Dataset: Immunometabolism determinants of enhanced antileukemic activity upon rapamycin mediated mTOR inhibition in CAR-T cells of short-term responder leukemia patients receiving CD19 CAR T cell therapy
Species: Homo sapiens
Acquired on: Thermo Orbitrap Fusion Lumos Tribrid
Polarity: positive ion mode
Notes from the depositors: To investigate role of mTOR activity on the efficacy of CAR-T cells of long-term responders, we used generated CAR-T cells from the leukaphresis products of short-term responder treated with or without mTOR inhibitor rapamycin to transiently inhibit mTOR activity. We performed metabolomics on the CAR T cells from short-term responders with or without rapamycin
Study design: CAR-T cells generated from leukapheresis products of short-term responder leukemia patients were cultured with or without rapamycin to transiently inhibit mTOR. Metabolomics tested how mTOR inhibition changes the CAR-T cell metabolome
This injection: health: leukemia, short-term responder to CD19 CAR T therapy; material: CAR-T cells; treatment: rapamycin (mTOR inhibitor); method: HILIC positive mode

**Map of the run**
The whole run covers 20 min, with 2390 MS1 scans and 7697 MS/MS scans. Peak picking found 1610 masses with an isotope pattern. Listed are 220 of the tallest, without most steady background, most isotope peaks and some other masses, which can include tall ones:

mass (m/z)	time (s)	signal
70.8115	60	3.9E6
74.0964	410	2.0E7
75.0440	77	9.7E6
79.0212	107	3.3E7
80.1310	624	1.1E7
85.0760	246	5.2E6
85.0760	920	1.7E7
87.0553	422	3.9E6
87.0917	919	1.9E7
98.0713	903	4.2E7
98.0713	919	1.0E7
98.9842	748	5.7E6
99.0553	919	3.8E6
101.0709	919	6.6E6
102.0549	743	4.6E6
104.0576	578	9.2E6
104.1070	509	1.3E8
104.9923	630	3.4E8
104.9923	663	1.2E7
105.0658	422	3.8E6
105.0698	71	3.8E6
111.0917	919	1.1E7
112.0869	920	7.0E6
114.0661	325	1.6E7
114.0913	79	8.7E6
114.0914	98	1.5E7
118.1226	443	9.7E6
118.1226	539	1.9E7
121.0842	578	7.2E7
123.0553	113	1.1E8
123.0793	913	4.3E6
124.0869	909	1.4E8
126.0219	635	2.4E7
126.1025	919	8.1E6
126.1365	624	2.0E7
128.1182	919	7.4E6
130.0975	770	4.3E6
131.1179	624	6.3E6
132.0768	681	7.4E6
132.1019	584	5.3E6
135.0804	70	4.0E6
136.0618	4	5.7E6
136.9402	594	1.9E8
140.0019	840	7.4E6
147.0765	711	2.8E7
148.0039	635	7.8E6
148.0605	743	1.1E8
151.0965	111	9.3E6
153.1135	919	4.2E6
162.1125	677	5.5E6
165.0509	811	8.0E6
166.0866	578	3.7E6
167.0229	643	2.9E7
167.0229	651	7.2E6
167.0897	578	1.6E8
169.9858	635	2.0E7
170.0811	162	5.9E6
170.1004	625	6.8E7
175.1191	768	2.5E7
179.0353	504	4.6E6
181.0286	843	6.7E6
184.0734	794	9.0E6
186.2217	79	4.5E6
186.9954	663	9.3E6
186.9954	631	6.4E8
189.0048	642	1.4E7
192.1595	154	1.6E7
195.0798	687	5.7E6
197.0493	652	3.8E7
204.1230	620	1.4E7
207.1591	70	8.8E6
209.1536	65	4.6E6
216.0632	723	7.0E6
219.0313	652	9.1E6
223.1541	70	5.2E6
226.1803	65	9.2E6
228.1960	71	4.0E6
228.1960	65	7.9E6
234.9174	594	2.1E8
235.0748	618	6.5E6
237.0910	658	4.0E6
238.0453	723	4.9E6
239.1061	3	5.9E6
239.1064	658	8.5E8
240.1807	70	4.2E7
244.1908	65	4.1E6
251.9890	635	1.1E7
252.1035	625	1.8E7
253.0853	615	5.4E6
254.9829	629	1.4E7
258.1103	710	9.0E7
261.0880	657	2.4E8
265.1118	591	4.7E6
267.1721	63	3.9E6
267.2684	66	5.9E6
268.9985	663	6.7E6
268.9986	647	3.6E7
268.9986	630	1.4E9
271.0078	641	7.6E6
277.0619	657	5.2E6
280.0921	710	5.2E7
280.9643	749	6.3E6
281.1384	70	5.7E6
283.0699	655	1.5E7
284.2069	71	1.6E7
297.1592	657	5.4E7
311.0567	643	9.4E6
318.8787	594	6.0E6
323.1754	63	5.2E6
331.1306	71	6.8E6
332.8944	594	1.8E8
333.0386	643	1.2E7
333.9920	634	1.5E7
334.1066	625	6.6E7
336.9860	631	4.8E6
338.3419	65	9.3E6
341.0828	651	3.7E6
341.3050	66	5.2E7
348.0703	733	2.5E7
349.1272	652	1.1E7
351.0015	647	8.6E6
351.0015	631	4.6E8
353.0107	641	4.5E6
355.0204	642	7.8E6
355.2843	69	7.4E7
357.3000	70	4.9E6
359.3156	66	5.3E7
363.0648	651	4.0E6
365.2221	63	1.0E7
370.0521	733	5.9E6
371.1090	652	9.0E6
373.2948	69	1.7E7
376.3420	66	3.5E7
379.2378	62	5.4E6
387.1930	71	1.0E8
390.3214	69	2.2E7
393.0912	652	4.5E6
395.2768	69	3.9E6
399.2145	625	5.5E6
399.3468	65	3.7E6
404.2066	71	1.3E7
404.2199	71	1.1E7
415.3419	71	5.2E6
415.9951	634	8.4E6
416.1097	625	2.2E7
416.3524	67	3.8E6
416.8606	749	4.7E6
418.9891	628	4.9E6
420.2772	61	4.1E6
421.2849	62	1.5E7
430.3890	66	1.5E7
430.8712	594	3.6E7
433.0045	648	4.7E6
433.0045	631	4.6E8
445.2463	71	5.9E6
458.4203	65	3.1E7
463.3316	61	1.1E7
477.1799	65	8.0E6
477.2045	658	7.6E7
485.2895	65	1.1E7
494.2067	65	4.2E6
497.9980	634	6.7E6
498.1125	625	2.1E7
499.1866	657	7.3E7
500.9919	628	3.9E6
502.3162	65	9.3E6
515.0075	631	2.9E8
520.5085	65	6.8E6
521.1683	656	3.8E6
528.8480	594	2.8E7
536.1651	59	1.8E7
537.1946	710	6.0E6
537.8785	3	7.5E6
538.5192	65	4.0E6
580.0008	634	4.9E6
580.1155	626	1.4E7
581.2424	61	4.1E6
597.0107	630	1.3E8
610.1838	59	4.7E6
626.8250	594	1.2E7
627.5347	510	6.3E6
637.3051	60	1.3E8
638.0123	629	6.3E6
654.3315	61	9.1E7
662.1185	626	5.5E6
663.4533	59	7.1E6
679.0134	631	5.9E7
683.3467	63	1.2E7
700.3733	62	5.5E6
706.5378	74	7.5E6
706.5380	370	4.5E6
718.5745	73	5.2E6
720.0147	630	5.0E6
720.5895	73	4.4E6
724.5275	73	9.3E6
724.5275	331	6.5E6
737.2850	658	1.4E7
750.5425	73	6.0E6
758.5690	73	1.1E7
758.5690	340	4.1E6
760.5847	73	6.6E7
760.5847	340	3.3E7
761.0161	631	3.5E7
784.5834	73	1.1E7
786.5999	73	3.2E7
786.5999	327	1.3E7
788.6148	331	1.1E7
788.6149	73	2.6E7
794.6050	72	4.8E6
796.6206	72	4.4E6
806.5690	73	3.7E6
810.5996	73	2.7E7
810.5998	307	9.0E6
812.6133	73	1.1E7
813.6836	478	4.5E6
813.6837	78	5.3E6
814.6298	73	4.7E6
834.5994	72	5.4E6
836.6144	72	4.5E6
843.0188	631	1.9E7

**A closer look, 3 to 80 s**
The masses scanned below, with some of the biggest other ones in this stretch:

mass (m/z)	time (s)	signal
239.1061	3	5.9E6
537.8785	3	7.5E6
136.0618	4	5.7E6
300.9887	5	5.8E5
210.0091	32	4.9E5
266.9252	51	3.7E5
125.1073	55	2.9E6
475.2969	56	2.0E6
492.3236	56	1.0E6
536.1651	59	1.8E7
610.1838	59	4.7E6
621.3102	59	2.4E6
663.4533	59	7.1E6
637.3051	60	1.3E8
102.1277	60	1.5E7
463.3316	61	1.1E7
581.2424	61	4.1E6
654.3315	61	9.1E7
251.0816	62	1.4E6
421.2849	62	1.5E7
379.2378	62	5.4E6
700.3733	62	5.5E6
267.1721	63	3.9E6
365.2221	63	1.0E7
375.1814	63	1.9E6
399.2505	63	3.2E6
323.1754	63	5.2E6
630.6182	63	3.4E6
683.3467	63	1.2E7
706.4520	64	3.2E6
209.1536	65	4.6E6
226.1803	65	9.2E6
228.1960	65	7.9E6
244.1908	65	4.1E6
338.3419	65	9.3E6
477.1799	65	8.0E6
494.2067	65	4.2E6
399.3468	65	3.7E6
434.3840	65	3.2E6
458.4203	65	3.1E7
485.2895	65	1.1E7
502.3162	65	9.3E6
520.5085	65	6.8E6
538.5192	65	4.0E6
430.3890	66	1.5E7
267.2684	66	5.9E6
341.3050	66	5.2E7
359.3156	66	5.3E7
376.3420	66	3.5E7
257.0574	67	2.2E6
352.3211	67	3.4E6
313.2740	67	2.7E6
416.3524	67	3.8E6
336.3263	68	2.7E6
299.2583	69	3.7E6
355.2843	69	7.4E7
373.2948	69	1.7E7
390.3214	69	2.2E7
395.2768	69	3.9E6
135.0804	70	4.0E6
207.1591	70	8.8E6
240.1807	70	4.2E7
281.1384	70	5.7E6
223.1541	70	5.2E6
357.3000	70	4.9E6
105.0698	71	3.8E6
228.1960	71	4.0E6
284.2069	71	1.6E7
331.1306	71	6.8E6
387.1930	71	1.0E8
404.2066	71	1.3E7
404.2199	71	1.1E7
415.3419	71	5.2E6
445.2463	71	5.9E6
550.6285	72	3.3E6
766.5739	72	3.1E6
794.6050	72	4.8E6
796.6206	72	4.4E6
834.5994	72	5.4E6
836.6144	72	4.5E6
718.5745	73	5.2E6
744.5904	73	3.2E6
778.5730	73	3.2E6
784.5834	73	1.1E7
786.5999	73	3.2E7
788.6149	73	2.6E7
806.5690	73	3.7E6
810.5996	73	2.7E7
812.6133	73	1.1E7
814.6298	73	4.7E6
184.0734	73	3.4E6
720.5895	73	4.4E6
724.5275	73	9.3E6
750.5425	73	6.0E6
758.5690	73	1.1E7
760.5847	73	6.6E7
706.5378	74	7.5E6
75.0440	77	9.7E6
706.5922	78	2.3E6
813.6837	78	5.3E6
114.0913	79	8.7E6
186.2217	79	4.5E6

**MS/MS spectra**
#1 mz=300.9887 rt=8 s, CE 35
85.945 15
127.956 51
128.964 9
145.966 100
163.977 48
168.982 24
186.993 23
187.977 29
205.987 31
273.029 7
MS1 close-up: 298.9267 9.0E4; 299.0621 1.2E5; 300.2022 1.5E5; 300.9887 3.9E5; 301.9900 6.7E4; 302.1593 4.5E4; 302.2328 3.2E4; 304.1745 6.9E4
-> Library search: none. Candidate ion formulas, none certain: C8H7N4O5P2+, score 0.48.

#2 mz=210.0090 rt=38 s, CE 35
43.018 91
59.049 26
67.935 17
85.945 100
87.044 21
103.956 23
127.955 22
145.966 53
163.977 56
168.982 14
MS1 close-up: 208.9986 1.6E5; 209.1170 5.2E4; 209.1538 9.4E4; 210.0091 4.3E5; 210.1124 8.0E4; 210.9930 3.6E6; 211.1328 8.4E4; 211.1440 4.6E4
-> Likely iron adduct ion: FeC7H10N2O2+. Confidence 0.65.

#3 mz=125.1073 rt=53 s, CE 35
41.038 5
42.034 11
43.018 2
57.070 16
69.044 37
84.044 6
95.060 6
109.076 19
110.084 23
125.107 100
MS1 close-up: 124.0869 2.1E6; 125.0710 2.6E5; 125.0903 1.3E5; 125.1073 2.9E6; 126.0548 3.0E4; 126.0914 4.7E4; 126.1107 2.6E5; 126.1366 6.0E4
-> Ion formula C7H13N2+; adduct and structure open. Confidence 1.00.
Assigned peaks:
125.107 C7H13N2+ (precursor)
109.076 C6H9N2+ (loss of CH4)
95.060 C5H7N2+ (loss of C2H6)
69.044 C3H5N2+ (loss of C4H8)
57.070 C4H9+ (loss of C3H4N2)
42.034 C2H4N+ (loss of C5H9N)
41.038 C3H5+ (loss of C4H8N2)

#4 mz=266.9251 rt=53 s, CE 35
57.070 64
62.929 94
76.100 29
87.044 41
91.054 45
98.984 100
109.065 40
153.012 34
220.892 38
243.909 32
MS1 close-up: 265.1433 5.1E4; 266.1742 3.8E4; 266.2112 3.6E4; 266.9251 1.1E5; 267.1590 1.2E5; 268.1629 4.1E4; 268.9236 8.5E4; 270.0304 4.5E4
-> Likely inorganic or metal-containing ion. Confidence 0.80. The spectrum may be mixed.

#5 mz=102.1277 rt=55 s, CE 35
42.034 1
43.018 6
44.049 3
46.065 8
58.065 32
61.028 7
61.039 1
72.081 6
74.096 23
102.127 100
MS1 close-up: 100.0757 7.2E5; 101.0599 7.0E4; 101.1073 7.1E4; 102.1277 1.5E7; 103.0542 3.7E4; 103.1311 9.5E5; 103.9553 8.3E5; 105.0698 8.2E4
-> Ion formula C6H16N+; adduct and structure open. Confidence 1.00.
Assigned peaks:
102.127 C6H16N+ (precursor)
74.096 C4H12N+ (loss of C2H4)
72.081 C4H10N+ (loss of C2H6)
58.065 C3H8N+ (loss of C3H8)
46.065 C2H8N+ (loss of C4H8)
44.049 C2H6N+ (loss of C4H10)

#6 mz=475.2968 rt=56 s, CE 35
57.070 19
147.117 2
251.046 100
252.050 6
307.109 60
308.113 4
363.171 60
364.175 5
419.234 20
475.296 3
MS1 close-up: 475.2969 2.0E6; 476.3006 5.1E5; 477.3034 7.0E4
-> C28H44O4P+; most likely C28H43O4P as [M+H]+. No structure assigned. Confidence 0.92.
Structure candidates for C28H43O4P [M+H]+, most likely first:
0.49 bis(2,4-ditert-butylphenyl) hydrogen phosphate, CC(C)(C)c1ccc(OP(=O)(O)Oc2ccc(C(C)(C)C)cc2C(C)(C)C)c(C(C)(C)C)c1
0.04 bis(3,5-ditert-butylphenyl) hydrogen phosphate, CC(C)(C)c1cc(OP(=O)(O)Oc2cc(C(C)(C)C)cc(C(C)(C)C)c2)cc(C(C)(C)C)c1
0.04 CC(C)(C)CC(C)(C)c1ccc(OP(=O)(O)Oc2ccc(C(C)(C)CC(C)(C)C)cc2)cc1
0.03 bis(2,6-ditert-butylphenyl) hydrogen phosphate, CC(C)(C)c1cccc(C(C)(C)C)c1OP(=O)(O)Oc1c(C(C)(C)C)cccc1C(C)(C)C
0.40 other
Assigned peaks:
475.296 C28H44O4P+ (precursor)
419.234 C24H36O4P+ (loss of C4H8)
363.171 C20H28O4P+
307.109 C16H20O4P+
251.046 C12H12O4P+
57.070 C4H9+

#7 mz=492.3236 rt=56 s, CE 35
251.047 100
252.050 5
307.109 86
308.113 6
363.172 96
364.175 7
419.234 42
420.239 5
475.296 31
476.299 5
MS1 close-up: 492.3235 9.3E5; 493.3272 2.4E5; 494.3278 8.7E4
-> Appears at about the same time as scan 6, and together they fit one molecule, C28H43O4P, as [M+H]+ there and [M+NH4]+ here. Tentatively bis(2,4-ditert-butylphenyl) hydrogen phosphate, CC(C)(C)c1ccc(OP(=O)(O)Oc2ccc(C(C)(C)C)cc2C(C)(C)C)c(C(C)(C)C)c1 (C28H43O4P, [M+NH4]+). Confidence 0.64.
Structure candidates for C28H43O4P [M+NH4]+, most likely first:
0.64 bis(2,4-ditert-butylphenyl) hydrogen phosphate, CC(C)(C)c1ccc(OP(=O)(O)Oc2ccc(C(C)(C)C)cc2C(C)(C)C)c(C(C)(C)C)c1
0.04 bis(2,6-ditert-butylphenyl) hydrogen phosphate, CC(C)(C)c1cccc(C(C)(C)C)c1OP(=O)(O)Oc1c(C(C)(C)C)cccc1C(C)(C)C
0.03 bis(3,5-ditert-butylphenyl) hydrogen phosphate, CC(C)(C)c1cc(OP(=O)(O)Oc2cc(C(C)(C)C)cc(C(C)(C)C)c2)cc(C(C)(C)C)c1
0.29 other
Assigned peaks:
475.296 C28H44O4P+ (loss of NH3)
419.234 C24H36O4P+ (loss of C4H11N)
363.172 C20H28O4P+
307.109 C16H20O4P+
251.047 C12H12O4P+

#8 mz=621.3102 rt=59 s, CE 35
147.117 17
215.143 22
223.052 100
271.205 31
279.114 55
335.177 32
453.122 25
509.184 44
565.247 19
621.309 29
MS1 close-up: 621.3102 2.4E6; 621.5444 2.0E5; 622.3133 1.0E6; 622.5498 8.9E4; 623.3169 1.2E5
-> C33H51O7P2+; most likely C33H50O7P2 as [M+H]+. No structure assigned. Confidence 0.93.
Assigned peaks:
621.309 C33H51O7P2+ (precursor)
565.247 C29H43O7P2+ (loss of C4H8)
509.184 C25H35O7P2+
453.122 C21H27O7P2+
335.177 C19H28O3P+
279.114 C15H20O3P+
271.205 C19H27O+
223.052 C11H12O3P+
215.143 C15H19O+
147.117 C11H15+

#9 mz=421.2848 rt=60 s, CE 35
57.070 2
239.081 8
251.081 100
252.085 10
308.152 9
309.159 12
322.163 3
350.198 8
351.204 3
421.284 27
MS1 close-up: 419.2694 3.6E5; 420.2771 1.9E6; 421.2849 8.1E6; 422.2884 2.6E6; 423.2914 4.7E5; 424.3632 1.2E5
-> C27H37N2O2+; most likely C27H36N2O2 as [M+H]+. No structure assigned. Confidence 0.99.
Structure candidates for C27H36N2O2 [M+H]+, most likely first:
0.10 1-(2-ethylhexylamino)-4-(pentylamino)anthracene-9,10-dione, CCCCCNc1ccc(NCC(CC)CCCC)c2c1C(=O)c1ccccc1C2=O
0.09 CCCCCCCCNc1ccc(NCCCCC)c2c1C(=O)c1ccccc1C2=O (in silico)
0.09 CCCCC(CC)CNc1ccc(NCCC(C)C)c2c1C(=O)c1ccccc1C2=O
0.72 other
Assigned peaks:
421.284 C27H37N2O2+ (precursor)
309.159 C19H21N2O2+
251.081 C15H11N2O2+
239.081 C14H11N2O2+

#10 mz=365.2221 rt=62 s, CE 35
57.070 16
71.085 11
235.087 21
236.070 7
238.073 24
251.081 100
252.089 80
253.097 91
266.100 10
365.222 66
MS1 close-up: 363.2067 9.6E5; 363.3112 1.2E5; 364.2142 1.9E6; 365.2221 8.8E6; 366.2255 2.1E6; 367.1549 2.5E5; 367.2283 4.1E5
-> C23H29N2O2+; most likely C23H28N2O2 as [M+H]+. No structure assigned. Confidence 0.94.
Structure candidates for C23H28N2O2 [M+H]+, most likely first:
0.47 1-(methylamino)-4-(octylamino)anthracene-9,10-dione, CCCCCCCCNc1ccc(NC)c2c1C(=O)c1ccccc1C2=O
0.18 1-(2-ethylhexylamino)-4-(methylamino)anthracene-9,10-dione, CCCCC(CC)CNc1ccc(NC)c2c1C(=O)c1ccccc1C2=O
0.35 other
Assigned peaks:
365.222 C23H29N2O2+ (precursor)
253.097 C15H13N2O2+
252.089 C15H12N2O2+•
251.081 C15H11N2O2+
238.073 C14H10N2O2+•
236.070 C15H10NO2+
235.087 C15H11N2O+
71.085 C5H11+
57.070 C4H9+

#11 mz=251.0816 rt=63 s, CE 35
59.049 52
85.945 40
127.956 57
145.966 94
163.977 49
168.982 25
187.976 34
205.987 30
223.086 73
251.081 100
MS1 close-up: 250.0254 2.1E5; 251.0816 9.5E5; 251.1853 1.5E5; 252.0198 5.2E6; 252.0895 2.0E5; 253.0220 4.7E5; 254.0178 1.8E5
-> Comes out with scan 9, whose fragments include this mass, so it may be a piece formed before the scan. Going by this scan only: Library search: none. No confident formula. Precursor loses CO to 223.086. Low-mass fragments fit 59.049 C3H7O+.

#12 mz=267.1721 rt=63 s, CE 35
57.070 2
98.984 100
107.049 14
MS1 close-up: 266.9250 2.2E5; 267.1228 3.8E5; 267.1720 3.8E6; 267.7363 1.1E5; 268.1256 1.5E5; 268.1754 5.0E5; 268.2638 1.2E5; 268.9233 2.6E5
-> Neutral formula C12H27O4P ([M+H]+); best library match Tributyl phosphate, SMILES CCCCOP(=O)(OCCCC)OCCCC.
Assigned peaks:
98.984 H4O4P+
57.070 C4H9+

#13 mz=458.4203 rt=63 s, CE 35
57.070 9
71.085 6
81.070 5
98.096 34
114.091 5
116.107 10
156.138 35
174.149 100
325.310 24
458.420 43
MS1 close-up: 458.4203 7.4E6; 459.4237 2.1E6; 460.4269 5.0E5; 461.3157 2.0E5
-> Ion formula C27H56NO4+; adduct and structure open. Confidence 0.97.
Assigned peaks:
458.420 C27H56NO4+ (precursor)
325.310 C21H41O2+
174.149 C9H20NO2+
156.138 C9H18NO+
116.107 C6H14NO+
114.091 C6H12NO+
98.096 C6H12N+
81.070 C6H9+
71.085 C5H11+
57.070 C4H9+

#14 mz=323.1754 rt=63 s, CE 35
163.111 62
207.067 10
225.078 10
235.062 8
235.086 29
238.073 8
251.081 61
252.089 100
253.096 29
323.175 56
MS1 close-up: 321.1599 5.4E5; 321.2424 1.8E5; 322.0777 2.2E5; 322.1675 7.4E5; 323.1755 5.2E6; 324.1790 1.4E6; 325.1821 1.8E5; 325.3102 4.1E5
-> Tentatively 1-(methylamino)-4-(pentylamino)anthracene-9,10-dione, CCCCCNc1ccc(NC)c2c1C(=O)c1ccccc1C2=O or a related isomer (C20H22N2O2, [M+H]+). Confidence 0.52.
Structure candidates for C20H22N2O2 [M+H]+, most likely first:
0.30 1-(methylamino)-4-(pentylamino)anthracene-9,10-dione, CCCCCNc1ccc(NC)c2c1C(=O)c1ccccc1C2=O
0.70 other
Assigned peaks:
323.175 C20H23N2O2+ (precursor)
253.096 C15H13N2O2+ (loss of C5H10)
252.089 C15H12N2O2+•
251.081 C15H11N2O2+ (loss of C5H12)
235.086 C15H11N2O+ (loss of C5H12O)
163.111 C11H15O+

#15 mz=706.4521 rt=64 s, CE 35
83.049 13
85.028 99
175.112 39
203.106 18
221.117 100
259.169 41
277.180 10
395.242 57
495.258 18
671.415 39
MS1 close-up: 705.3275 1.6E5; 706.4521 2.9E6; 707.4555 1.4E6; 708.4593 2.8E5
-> Tentative composition C39H64NO10+. Confidence 0.61.
Assigned peaks:
671.415 C39H59O9+ (loss of H2O + NH3)
495.258 C26H39O9+
395.242 C22H35O6+
277.180 C17H25O3+
259.169 C17H23O2+
221.117 C13H17O3+
203.106 C13H15O2+
175.112 C12H15O+
85.028 C4H5O2+
83.049 C5H7O+

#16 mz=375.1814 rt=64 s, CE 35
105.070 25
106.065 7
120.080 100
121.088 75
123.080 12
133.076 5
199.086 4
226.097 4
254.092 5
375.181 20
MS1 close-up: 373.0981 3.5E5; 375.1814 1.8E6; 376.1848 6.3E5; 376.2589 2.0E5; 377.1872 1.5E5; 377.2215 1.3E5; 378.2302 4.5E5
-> C22H23N4O2+; most likely C22H22N4O2 as [M+H]+. No structure assigned. Confidence 0.94.
Structure candidates for C22H22N4O2 [M+H]+, most likely first:
0.10 4,6-bis[(2,4-dimethylphenyl)diazenyl]benzene-1,3-diol, Cc1ccc(N=Nc2cc(N=Nc3ccc(C)cc3C)c(O)cc2O)c(C)c1
0.10 Cc1ccc(NN=c2ccc(=O)c(=NNc3ccc(C)cc3C)c2=O)c(C)c1
0.80 other
Assigned peaks:
375.181 C22H23N4O2+ (precursor)
254.092 C14H12N3O2+
133.076 C8H9N2+
123.080 C8H11O+
121.088 C8H11N+•
120.080 C8H10N+
106.065 C7H8N+
105.070 C8H9+

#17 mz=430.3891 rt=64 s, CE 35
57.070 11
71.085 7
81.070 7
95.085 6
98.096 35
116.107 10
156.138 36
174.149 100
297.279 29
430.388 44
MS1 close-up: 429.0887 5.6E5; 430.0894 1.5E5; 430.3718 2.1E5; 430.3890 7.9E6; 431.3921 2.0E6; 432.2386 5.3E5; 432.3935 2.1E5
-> Ion formula C25H52NO4+; adduct and structure open. Confidence 0.99.
Assigned peaks:
430.388 C25H52NO4+ (precursor)
297.279 C19H37O2+
174.149 C9H20NO2+
156.138 C9H18NO+
116.107 C6H14NO+
98.096 C6H12N+
95.085 C7H11+
81.070 C6H9+
71.085 C5H11+
57.070 C4H9+

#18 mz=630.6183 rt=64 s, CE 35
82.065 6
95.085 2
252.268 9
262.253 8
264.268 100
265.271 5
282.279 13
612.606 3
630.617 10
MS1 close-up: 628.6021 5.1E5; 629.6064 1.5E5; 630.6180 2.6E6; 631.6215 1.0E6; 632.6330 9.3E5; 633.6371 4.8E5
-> Level 3: Cer 18:1;O2/24:1 | C42H81NO3 | [M+H-H2O]+.
Assigned peaks:
630.617 C42H80NO2+ (precursor)
282.279 C18H36NO+
264.268 C18H34N+
262.253 C18H32N+
252.268 C17H34N+
82.065 C5H8N+

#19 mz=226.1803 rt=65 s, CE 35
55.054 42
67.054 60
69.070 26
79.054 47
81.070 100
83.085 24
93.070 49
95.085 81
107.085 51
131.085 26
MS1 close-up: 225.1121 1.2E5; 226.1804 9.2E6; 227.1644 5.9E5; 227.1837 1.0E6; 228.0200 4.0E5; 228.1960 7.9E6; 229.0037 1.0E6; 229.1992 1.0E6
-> Ion formula C13H24NO2+; adduct and structure open. Confidence 1.00.
Assigned peaks:
131.085 C10H11+
107.085 C8H11+
95.085 C7H11+
93.070 C7H9+
83.085 C6H11+
81.070 C6H9+
79.054 C6H7+
69.070 C5H9+
67.054 C5H7+
55.054 C4H7+

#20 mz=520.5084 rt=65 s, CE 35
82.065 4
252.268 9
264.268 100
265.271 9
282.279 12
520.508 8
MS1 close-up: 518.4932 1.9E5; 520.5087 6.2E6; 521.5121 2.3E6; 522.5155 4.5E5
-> ceramide; Cer 18:1;O2/16:0; C34H67NO3; [M+H-H2O]+.
Assigned peaks:
520.508 C34H66NO2+ (precursor)
282.279 C18H36NO+
264.268 C18H34N+
252.268 C17H34N+
82.065 C5H8N+

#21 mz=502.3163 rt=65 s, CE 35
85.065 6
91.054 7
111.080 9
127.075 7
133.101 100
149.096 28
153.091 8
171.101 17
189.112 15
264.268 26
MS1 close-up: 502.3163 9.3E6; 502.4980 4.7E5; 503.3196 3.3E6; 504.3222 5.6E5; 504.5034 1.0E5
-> Ion formula C29H44NO6+; adduct and structure open. Confidence 1.00.
Assigned peaks:
264.268 C18H34N+
189.112 C9H17O4+
171.101 C9H15O3+
153.091 C9H13O2+
149.096 C10H13O+
133.101 C10H13+
127.075 C7H11O2+
111.080 C7H11O+
91.054 C7H7+
85.065 C5H9O+

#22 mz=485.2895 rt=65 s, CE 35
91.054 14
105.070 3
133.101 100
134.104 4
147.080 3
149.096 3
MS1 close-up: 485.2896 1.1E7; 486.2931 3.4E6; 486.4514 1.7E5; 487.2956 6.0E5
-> Level 3: C29H40O6 | [M+H]+ | CCCc1ccc(C2OC(C(O)CO)C3OC(c4ccc(CCC)cc4)OC(CCC)C3O2)cc1 or isomer.
Assigned peaks:
149.096 C10H13O+
147.080 C10H11O+
133.101 C10H13+
105.070 C8H9+
91.054 C7H7+

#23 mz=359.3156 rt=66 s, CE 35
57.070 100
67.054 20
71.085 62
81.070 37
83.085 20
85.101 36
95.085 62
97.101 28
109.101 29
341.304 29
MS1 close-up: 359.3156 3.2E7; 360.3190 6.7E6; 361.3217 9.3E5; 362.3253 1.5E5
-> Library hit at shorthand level: MG 18:0 | C21H42O4 | [M+H]+.
Assigned peaks:
341.304 C21H41O3+ (loss of H2O)
109.101 C8H13+
97.101 C7H13+
95.085 C7H11+
85.101 C6H13+
83.085 C6H11+
81.070 C6H9+
71.085 C5H11+
67.054 C5H7+
57.070 C4H9+

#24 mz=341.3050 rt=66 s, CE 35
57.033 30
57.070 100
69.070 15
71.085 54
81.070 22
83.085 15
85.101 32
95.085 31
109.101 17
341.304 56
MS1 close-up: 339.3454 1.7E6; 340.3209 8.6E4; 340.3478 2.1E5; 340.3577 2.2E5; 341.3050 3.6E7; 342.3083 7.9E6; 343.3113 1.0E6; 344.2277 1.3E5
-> Appears at about the same time as scan 23, and together they fit one molecule, C21H42O4, as [M+H]+ there and [M+H-H2O]+ here. That would make the ion C21H41O3+.
Assigned peaks:
341.304 C21H41O3+ (precursor)
109.101 C8H13+
95.085 C7H11+
85.101 C6H13+
83.085 C6H11+
81.070 C6H9+
71.085 C5H11+
69.070 C5H9+
57.070 C4H9+
57.033 C3H5O+

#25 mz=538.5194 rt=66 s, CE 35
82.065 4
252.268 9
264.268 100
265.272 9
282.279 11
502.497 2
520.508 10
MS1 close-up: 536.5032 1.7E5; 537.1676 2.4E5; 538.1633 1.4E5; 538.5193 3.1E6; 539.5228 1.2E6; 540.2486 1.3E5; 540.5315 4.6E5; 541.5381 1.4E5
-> Comes out with scan 20, and the two masses fit one molecule, C34H67NO3, as [M+H-H2O]+ there and [M+H]+ here. Lipid: Cer 18:1;O2/16:0 (C34H67NO3, [M+H]+).
Assigned peaks:
520.508 C34H66NO2+ (loss of H2O)
282.279 C18H36NO+
264.268 C18H34N+
252.268 C17H34N+
82.065 C5H8N+

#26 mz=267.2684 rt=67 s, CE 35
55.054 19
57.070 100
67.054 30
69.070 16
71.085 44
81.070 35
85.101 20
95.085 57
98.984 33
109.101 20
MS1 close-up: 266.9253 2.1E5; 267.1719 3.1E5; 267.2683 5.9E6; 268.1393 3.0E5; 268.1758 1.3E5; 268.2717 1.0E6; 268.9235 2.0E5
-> Ion formula C18H35O+; adduct and structure open. Confidence 1.00.
Assigned peaks:
109.101 C8H13+
95.085 C7H11+
85.101 C6H13+
81.070 C6H9+
71.085 C5H11+
69.070 C5H9+
67.054 C5H7+
57.070 C4H9+
55.054 C4H7+

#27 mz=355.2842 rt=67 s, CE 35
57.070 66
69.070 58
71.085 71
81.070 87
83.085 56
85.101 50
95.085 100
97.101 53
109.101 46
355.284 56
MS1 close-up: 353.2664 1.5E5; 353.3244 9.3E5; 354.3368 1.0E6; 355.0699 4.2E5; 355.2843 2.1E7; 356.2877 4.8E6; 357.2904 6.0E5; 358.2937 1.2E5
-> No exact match. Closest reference: MG 18:1 ([M+H-H2O]+ 339.2894), shifted by +15.9949 (+O). 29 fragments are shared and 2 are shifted. Ion formula C21H39O4+. Likely change: an extra oxygen (hydroxylated or oxidized form). The formula is firmer than the structure.
Assigned peaks:
355.284 C21H39O4+ (precursor)
109.101 C8H13+
97.101 C7H13+
95.085 C7H11+
85.101 C6H13+
83.085 C6H11+
81.070 C6H9+
71.085 C5H11+
69.070 C5H9+
57.070 C4H9+

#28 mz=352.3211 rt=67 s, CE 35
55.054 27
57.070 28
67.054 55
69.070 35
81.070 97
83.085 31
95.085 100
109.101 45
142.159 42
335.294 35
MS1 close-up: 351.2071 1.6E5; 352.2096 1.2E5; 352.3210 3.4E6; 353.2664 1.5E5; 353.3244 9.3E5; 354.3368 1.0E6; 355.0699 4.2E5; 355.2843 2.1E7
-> Ion formula C22H42NO2+; adduct and structure open. Confidence 1.00. Likely class: Fatty Acyls.
Assigned peaks:
335.294 C22H39O2+ (loss of NH3)
109.101 C8H13+
95.085 C7H11+
83.085 C6H11+
81.070 C6H9+
69.070 C5H9+
67.054 C5H7+
57.070 C4H9+
55.054 C4H7+

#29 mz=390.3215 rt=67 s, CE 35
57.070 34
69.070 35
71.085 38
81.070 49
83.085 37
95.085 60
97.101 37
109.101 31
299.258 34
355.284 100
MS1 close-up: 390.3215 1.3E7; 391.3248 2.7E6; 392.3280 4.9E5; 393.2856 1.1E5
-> Tentatively the lipid MG 18:1;O (C21H40O5, [M+NH4]+). Confidence 0.68.
Assigned peaks:
355.284 C21H39O4+ (loss of H2O + NH3)
299.258 C18H35O3+ (loss of C3H9NO2)
109.101 C8H13+
97.101 C7H13+
95.085 C7H11+
83.085 C6H11+
81.070 C6H9+
71.085 C5H11+
69.070 C5H9+
57.070 C4H9+

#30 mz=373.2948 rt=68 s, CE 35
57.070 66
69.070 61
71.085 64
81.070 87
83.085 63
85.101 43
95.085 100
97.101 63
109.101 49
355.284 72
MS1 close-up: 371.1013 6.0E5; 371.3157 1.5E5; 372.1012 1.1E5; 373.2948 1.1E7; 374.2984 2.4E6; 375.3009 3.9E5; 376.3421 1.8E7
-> Elutes with scan 29, and the two masses fit one molecule, C21H40O5, as [M+NH4]+ there and [M+H]+ here. So this ion is probably C21H41O5+.
Assigned peaks:
355.284 C21H39O4+ (loss of H2O)
109.101 C8H13+
97.101 C7H13+
95.085 C7H11+
85.101 C6H13+
83.085 C6H11+
81.070 C6H9+
71.085 C5H11+
69.070 C5H9+
57.070 C4H9+

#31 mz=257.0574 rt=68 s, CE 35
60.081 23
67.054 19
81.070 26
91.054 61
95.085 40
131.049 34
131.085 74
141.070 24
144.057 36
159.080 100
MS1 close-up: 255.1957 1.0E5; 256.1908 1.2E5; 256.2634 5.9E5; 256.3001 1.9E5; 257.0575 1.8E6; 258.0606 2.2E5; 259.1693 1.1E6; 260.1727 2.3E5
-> Tentative composition C11H14O5P+. Confidence 0.61.
Assigned peaks:
159.080 C11H11O+ (loss of H3PO4)
144.057 C10H8O+•
141.070 C11H9+
131.085 C10H11+
131.049 C9H7O+
95.085 C7H11+
91.054 C7H7+
81.070 C6H9+
67.054 C5H7+

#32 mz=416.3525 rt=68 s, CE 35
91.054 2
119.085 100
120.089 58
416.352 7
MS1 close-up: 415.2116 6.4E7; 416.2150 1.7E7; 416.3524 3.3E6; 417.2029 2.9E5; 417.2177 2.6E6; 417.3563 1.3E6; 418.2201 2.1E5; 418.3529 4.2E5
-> Ion formula C27H46NO2+; adduct and structure open. Confidence 1.00.
Assigned peaks:
416.352 C27H46NO2+ (precursor)
119.085 C9H11+

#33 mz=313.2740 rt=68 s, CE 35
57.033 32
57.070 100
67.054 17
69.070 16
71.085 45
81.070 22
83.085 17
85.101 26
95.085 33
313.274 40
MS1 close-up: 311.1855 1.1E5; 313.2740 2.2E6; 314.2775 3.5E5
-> Ion formula C19H37O3+; adduct and structure open. Confidence 1.00.
Assigned peaks:
313.274 C19H37O3+ (precursor)
95.085 C7H11+
85.101 C6H13+
83.085 C6H11+
81.070 C6H9+
71.085 C5H11+
69.070 C5H9+
67.054 C5H7+
57.070 C4H9+
57.033 C3H5O+

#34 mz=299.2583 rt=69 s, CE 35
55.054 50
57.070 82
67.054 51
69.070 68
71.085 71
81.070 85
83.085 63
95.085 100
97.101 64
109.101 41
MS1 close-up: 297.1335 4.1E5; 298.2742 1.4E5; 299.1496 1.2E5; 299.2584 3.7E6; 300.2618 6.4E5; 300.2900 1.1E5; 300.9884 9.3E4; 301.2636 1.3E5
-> Appears at about the same time as scan 29, whose fragments include this mass, so it may be a piece broken off in the ion source. Going by this scan only: Ion formula C18H35O3+; adduct and structure open. Confidence 1.00. Likely class: Fatty Acyls.
Assigned peaks:
109.101 C8H13+
97.101 C7H13+
95.085 C7H11+
83.085 C6H11+
81.070 C6H9+
71.085 C5H11+
69.070 C5H9+
67.054 C5H7+
57.070 C4H9+
55.054 C4H7+

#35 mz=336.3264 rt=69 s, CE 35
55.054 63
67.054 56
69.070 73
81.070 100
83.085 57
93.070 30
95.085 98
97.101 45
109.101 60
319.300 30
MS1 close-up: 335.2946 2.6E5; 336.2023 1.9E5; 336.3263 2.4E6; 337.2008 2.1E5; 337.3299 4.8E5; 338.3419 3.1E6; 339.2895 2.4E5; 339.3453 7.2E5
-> Tentatively the lipid FA 22:2 amide (C22H41NO, [M+H]+). Confidence 0.61.
Assigned peaks:
319.300 C22H39O+ (loss of NH3)
109.101 C8H13+
97.101 C7H13+
95.085 C7H11+
93.070 C7H9+
83.085 C6H11+
81.070 C6H9+
69.070 C5H9+
67.054 C5H7+
55.054 C4H7+

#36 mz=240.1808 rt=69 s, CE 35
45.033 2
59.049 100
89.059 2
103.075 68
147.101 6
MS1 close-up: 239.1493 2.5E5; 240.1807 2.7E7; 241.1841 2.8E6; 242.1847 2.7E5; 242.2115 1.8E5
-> C10H22O5, seen as [M+NH4]+; assigned to Tetraglyme, COCCOCCOCCOCCOC. Confidence 0.99.
Structure candidates for C10H22O5 [M+NH4]+, most likely first:
0.99 Tetraglyme, COCCOCCOCCOCCOC
0.01 other
Assigned peaks:
147.101 C7H15O3+ from *CCOCCOCCOC
103.075 C5H11O2+ from *CCOCCOC
59.049 C3H7O+

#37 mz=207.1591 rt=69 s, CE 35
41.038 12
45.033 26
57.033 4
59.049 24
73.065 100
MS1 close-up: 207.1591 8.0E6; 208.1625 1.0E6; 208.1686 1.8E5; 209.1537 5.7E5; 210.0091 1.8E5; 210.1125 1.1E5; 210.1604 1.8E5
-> C10H23O4+; most likely C10H22O4 as [M+H]+. No structure assigned. Confidence 0.97. Likely class: Organooxygen compounds.
Structure candidates for C10H22O4 [M+H]+, most likely first:
0.44 COCC(C)OCC(C)OCC(C)O
0.04 2-[2-(2-methoxypropoxy)propoxy]propan-1-ol, COC(C)COC(C)COC(C)CO
0.52 other
Assigned peaks:
73.065 C4H9O+
59.049 C3H7O+
45.033 C2H5O+
41.038 C3H5+

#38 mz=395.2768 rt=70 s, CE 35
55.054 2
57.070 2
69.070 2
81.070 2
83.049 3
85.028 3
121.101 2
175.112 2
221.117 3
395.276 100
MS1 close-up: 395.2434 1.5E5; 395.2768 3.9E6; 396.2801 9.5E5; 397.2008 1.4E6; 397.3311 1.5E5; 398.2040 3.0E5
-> Comes out with scan 29, and the two masses fit one molecule, C21H40O5, as [M+NH4]+ there and [M+Na]+ here. Probably MG 18:1;O, C21H40O5, as [M+Na]+. This ion alone may not settle the call. Confidence 0.85.
Assigned peaks:
395.276 C21H40NaO5+ (precursor)
175.112 C12H15O+
121.101 C9H13+
85.028 C4H5O2+
83.049 C5H7O+
81.070 C6H9+
69.070 C5H9+
57.070 C4H9+
55.054 C4H7+

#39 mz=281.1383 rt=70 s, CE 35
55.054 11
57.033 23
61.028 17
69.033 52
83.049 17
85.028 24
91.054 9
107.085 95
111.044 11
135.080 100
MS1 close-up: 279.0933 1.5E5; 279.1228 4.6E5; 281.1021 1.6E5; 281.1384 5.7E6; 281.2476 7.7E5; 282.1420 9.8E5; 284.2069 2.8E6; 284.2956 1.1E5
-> Ion formula C15H21O5+; adduct and structure open. Confidence 1.00.
Structure candidates for C15H22O6 [M+H-H2O]+, most likely first:
0.27 Cc1ccc(C2OC(CO)C(O)C(C(O)CO)O2)cc1C
0.09 Cc1ccc(C2OCC(O)C(C(O)C(O)CO)O2)cc1C
0.07 Cc1ccc(C2OCC(O)C(C(O)C(O)CO)O2)c(C)c1
0.57 other
Assigned peaks:
135.080 C9H11O+
111.044 C6H7O2+
107.085 C8H11+
91.054 C7H7+
85.028 C4H5O2+
83.049 C5H7O+
69.033 C4H5O+
61.028 C2H5O2+
57.033 C3H5O+
55.054 C4H7+

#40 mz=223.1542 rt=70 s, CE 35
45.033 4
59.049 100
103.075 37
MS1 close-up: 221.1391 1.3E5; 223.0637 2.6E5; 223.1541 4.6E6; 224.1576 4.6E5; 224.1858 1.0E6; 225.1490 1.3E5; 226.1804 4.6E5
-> Comes out with scan 36, and the two masses fit one molecule, C10H22O5, as [M+NH4]+ there and [M+H]+ here. [M+H]+ of C10H22O5, probably Tetraglyme, COCCOCCOCCOCCOC. Confidence 0.78. Likely class: Organooxygen compounds.
Structure candidates for C10H22O5 [M+H]+, most likely first:
0.78 Tetraglyme, COCCOCCOCCOCCOC
0.22 other
Assigned peaks:
103.075 C5H11O2+ from *CCOCCOC
59.049 C3H7O+

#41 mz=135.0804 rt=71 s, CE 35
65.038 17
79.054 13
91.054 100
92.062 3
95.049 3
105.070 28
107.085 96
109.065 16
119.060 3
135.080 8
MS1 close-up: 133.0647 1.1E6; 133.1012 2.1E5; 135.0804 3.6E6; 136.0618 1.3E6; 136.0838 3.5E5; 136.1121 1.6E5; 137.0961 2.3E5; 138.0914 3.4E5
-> Comes out with scan 39, which has this ion among its fragments, so it may be a piece formed before the scan. Without that clue: Ion formula C9H11O+; adduct and structure open. Confidence 1.00.
Assigned peaks:
135.080 C9H11O+ (precursor)
109.065 C7H9O+ (loss of C2H2)
107.085 C8H11+ (loss of CO)
105.070 C8H9+ (loss of CH2O)
91.054 C7H7+ (loss of C2H4O)
79.054 C6H7+ (loss of C3H4O)
65.038 C5H5+ (loss of C4H6O)

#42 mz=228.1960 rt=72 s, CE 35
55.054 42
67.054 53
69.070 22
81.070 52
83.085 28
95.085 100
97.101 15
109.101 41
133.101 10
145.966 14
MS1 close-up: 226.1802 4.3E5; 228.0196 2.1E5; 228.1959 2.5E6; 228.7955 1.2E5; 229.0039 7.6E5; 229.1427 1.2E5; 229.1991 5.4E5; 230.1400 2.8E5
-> Ion formula C13H26NO2+; adduct and structure open. Confidence 1.00.
Assigned peaks:
133.101 C10H13+
109.101 C8H13+
97.101 C7H13+
95.085 C7H11+
83.085 C6H11+
81.070 C6H9+
69.070 C5H9+
67.054 C5H7+
55.054 C4H7+

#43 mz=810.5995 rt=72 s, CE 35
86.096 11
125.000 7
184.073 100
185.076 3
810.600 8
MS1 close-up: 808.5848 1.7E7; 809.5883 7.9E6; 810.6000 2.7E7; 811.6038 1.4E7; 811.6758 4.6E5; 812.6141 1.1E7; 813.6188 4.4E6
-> Fragments are those of a phosphatidylcholine. Mass fits PC 38:4, C46H84NO8P, as [M+H]+.
Assigned peaks:
810.600 C46H85NO8P+ (precursor)
184.073 C5H15NO4P+
125.000 C2H6O4P+
86.096 C5H12N+

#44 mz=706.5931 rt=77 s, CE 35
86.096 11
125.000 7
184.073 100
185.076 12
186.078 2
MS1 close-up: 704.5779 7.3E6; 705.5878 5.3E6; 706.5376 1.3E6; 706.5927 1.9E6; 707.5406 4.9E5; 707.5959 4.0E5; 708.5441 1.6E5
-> Ion formula C39H82N2O6P+; adduct and structure open. The selected precursor is its M+1 isotope peak. Confidence 0.91.

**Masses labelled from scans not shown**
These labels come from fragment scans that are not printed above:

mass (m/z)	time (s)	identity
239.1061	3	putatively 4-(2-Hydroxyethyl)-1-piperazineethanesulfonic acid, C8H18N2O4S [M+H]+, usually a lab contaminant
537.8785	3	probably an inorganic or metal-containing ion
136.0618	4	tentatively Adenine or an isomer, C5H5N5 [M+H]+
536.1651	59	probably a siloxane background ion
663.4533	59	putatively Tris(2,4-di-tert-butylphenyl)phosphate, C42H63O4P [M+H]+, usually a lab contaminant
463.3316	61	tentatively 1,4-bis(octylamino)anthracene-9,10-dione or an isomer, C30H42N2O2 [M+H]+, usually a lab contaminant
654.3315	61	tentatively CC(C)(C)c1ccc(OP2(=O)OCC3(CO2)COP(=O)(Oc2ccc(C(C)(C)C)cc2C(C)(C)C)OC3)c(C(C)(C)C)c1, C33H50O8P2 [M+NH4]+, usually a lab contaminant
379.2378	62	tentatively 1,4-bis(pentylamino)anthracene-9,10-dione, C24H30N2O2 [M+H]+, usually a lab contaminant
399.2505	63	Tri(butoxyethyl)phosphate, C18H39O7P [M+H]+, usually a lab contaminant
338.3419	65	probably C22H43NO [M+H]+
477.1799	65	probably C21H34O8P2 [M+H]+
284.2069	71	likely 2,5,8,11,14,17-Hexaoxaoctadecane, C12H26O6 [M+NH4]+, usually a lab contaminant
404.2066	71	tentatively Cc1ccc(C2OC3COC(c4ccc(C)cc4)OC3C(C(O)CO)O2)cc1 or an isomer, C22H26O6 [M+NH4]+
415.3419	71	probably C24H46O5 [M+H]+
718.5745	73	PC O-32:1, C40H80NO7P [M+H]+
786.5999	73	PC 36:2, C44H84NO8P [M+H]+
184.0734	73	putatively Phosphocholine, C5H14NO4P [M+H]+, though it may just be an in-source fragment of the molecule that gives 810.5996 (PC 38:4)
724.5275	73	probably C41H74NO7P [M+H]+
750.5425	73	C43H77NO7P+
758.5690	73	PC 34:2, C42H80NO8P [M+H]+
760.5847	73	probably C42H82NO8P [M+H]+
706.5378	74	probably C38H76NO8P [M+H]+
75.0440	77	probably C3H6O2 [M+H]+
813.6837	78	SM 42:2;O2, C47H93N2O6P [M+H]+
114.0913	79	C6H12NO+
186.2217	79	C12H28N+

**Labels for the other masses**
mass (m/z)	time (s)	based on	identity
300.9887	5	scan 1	unknown
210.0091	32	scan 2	probably an iron adduct ion
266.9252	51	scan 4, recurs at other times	probably an inorganic or metal-containing ion (perhaps background, or a peak's tail)
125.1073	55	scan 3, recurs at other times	C7H13N2+ (perhaps background, or a peak's tail)
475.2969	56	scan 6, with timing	probably [M+H]+ of the molecule that gives 492.3236 (C28H43O4P), usually a lab contaminant
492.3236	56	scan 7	tentatively bis(2,4-ditert-butylphenyl) hydrogen phosphate, C28H43O4P [M+NH4]+, usually a lab contaminant
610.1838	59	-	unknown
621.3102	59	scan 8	probably C33H50O7P2 [M+H]+
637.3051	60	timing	probably [M+H]+ of the molecule that gives 654.3315 (C33H50O8P2), usually a lab contaminant
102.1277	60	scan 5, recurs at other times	C6H16N+ (perhaps background, or a peak's tail)
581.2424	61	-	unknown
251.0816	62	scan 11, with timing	probably an in-source fragment of the molecule that gives 421.2849 (C27H36N2O2)
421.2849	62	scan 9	probably C27H36N2O2 [M+H]+
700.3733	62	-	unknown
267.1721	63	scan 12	putatively Tributyl phosphate, C12H27O4P [M+H]+, usually a lab contaminant
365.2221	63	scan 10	probably C23H28N2O2 [M+H]+
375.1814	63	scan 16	probably C22H22N4O2 [M+H]+
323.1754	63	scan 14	tentatively 1-(methylamino)-4-(pentylamino)anthracene-9,10-dione or an isomer, C20H22N2O2 [M+H]+
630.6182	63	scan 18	Cer 18:1;O2/24:1, C42H81NO3 [M+H-H2O]+
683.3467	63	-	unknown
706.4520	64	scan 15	tentatively C39H64NO10+
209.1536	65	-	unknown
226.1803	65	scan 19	C13H24NO2+
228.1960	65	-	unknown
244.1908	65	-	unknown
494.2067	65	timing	probably [M+NH4]+ of the molecule that gives 477.1799 (C21H34O8P2)
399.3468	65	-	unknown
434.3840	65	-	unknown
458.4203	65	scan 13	C27H56NO4+
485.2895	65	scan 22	tentatively CCCc1ccc(C2OC(C(O)CO)C3OC(c4ccc(CCC)cc4)OC(CCC)C3O2)cc1 or an isomer, C29H40O6 [M+H]+
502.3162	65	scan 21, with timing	probably [M+NH4]+ of the molecule that gives 485.2895 (C29H40O6)
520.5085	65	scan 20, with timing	probably [M+H-H2O]+ of the molecule that gives 538.5192 (Cer 18:1;O2/16:0)
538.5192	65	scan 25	Cer 18:1;O2/16:0, C34H67NO3 [M+H]+
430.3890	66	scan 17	C25H52NO4+
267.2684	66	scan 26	C18H35O+
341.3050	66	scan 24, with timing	probably [M+H-H2O]+ of the molecule that gives 359.3156 (putatively MG 18:0)
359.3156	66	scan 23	putatively MG 18:0, C21H42O4 [M+H]+
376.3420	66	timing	probably [M+NH4]+ of the molecule that gives 359.3156 (putatively MG 18:0)
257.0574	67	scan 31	tentatively C11H14O5P+
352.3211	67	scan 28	C22H42NO2+
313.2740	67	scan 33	C19H37O3+
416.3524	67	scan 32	C27H46NO2+
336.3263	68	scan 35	tentatively FA 22:2 amide, C22H41NO [M+H]+, usually a lab contaminant
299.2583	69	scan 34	C18H35O3+
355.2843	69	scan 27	C21H39O4+
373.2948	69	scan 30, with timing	probably [M+H]+ of the molecule that gives 395.2768 (likely MG 18:1;O)
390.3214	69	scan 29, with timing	probably [M+NH4]+ of the molecule that gives 395.2768 (likely MG 18:1;O)
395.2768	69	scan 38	likely MG 18:1;O, C21H40O5 [M+Na]+
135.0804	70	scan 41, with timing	C9H11O+, probably an in-source fragment of the molecule that gives 281.1384 (C15H21O5+)
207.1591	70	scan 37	probably C10H22O4 [M+H]+
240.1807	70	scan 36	Tetraglyme, C10H22O5 [M+NH4]+, usually a lab contaminant
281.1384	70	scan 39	C15H21O5+
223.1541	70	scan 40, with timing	probably [M+H]+ of the molecule that gives 240.1807 (Tetraglyme), usually a lab contaminant
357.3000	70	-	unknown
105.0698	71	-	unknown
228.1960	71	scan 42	C13H26NO2+
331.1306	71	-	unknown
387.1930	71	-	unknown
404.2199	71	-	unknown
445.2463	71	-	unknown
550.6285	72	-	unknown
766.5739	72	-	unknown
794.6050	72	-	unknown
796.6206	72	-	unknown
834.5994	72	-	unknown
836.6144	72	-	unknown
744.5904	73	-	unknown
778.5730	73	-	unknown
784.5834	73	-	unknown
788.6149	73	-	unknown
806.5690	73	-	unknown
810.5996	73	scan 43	PC 38:4, C46H84NO8P [M+H]+
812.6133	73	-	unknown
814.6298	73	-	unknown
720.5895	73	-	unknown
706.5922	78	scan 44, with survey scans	probably an isotope peak of 703.5746

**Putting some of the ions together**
- At 56 s, 2 masses probably come from one molecule, tentatively bis(2,4-ditert-butylphenyl) hydrogen phosphate (C28H43O4P), usually a lab contaminant: 492.3236 [M+NH4]+ and 475.2969 [M+H]+.
- At 61 s, 2 masses probably come from one molecule, tentatively CC(C)(C)c1ccc(OP2(=O)OCC3(CO2)COP(=O)(Oc2ccc(C(C)(C)C)cc2C(C)(C)C)OC3)c(C(C)(C)C)c1 (C33H50O8P2), usually a lab contaminant: 654.3315 [M+NH4]+ and 637.3051 [M+H]+.
- At 62 s, 2 masses probably come from one molecule, C27H36N2O2: 421.2849 [M+H]+ and 251.0816 fragment.
- At 65 s, 2 masses probably come from one molecule, C21H34O8P2: 477.1799 [M+H]+ and 494.2067 [M+NH4]+.
- At 65 s, 2 masses probably come from one molecule, Cer 18:1;O2/16:0 (C34H67NO3): 538.5192 [M+H]+ and 520.5085 [M+H-H2O]+.
- At 65 s, 2 masses probably come from one molecule, tentatively CCCc1ccc(C2OC(C(O)CO)C3OC(c4ccc(CCC)cc4)OC(CCC)C3O2)cc1 or an isomer (C29H40O6): 485.2895 [M+H]+ and 502.3162 [M+NH4]+.
- At 66 s, 3 masses probably come from one molecule, putatively MG 18:0 (C21H42O4): 359.3156 [M+H]+, 376.3420 [M+NH4]+ and 341.3050 [M+H-H2O]+.
- At 69 s, 3 masses probably come from one molecule, likely MG 18:1;O (C21H40O5): 395.2768 [M+Na]+, 373.2948 [M+H]+ and 390.3214 [M+NH4]+.
- At 70 s, 2 masses probably come from one molecule, Tetraglyme (C10H22O5), usually a lab contaminant: 240.1807 [M+NH4]+ and 223.1541 [M+H]+.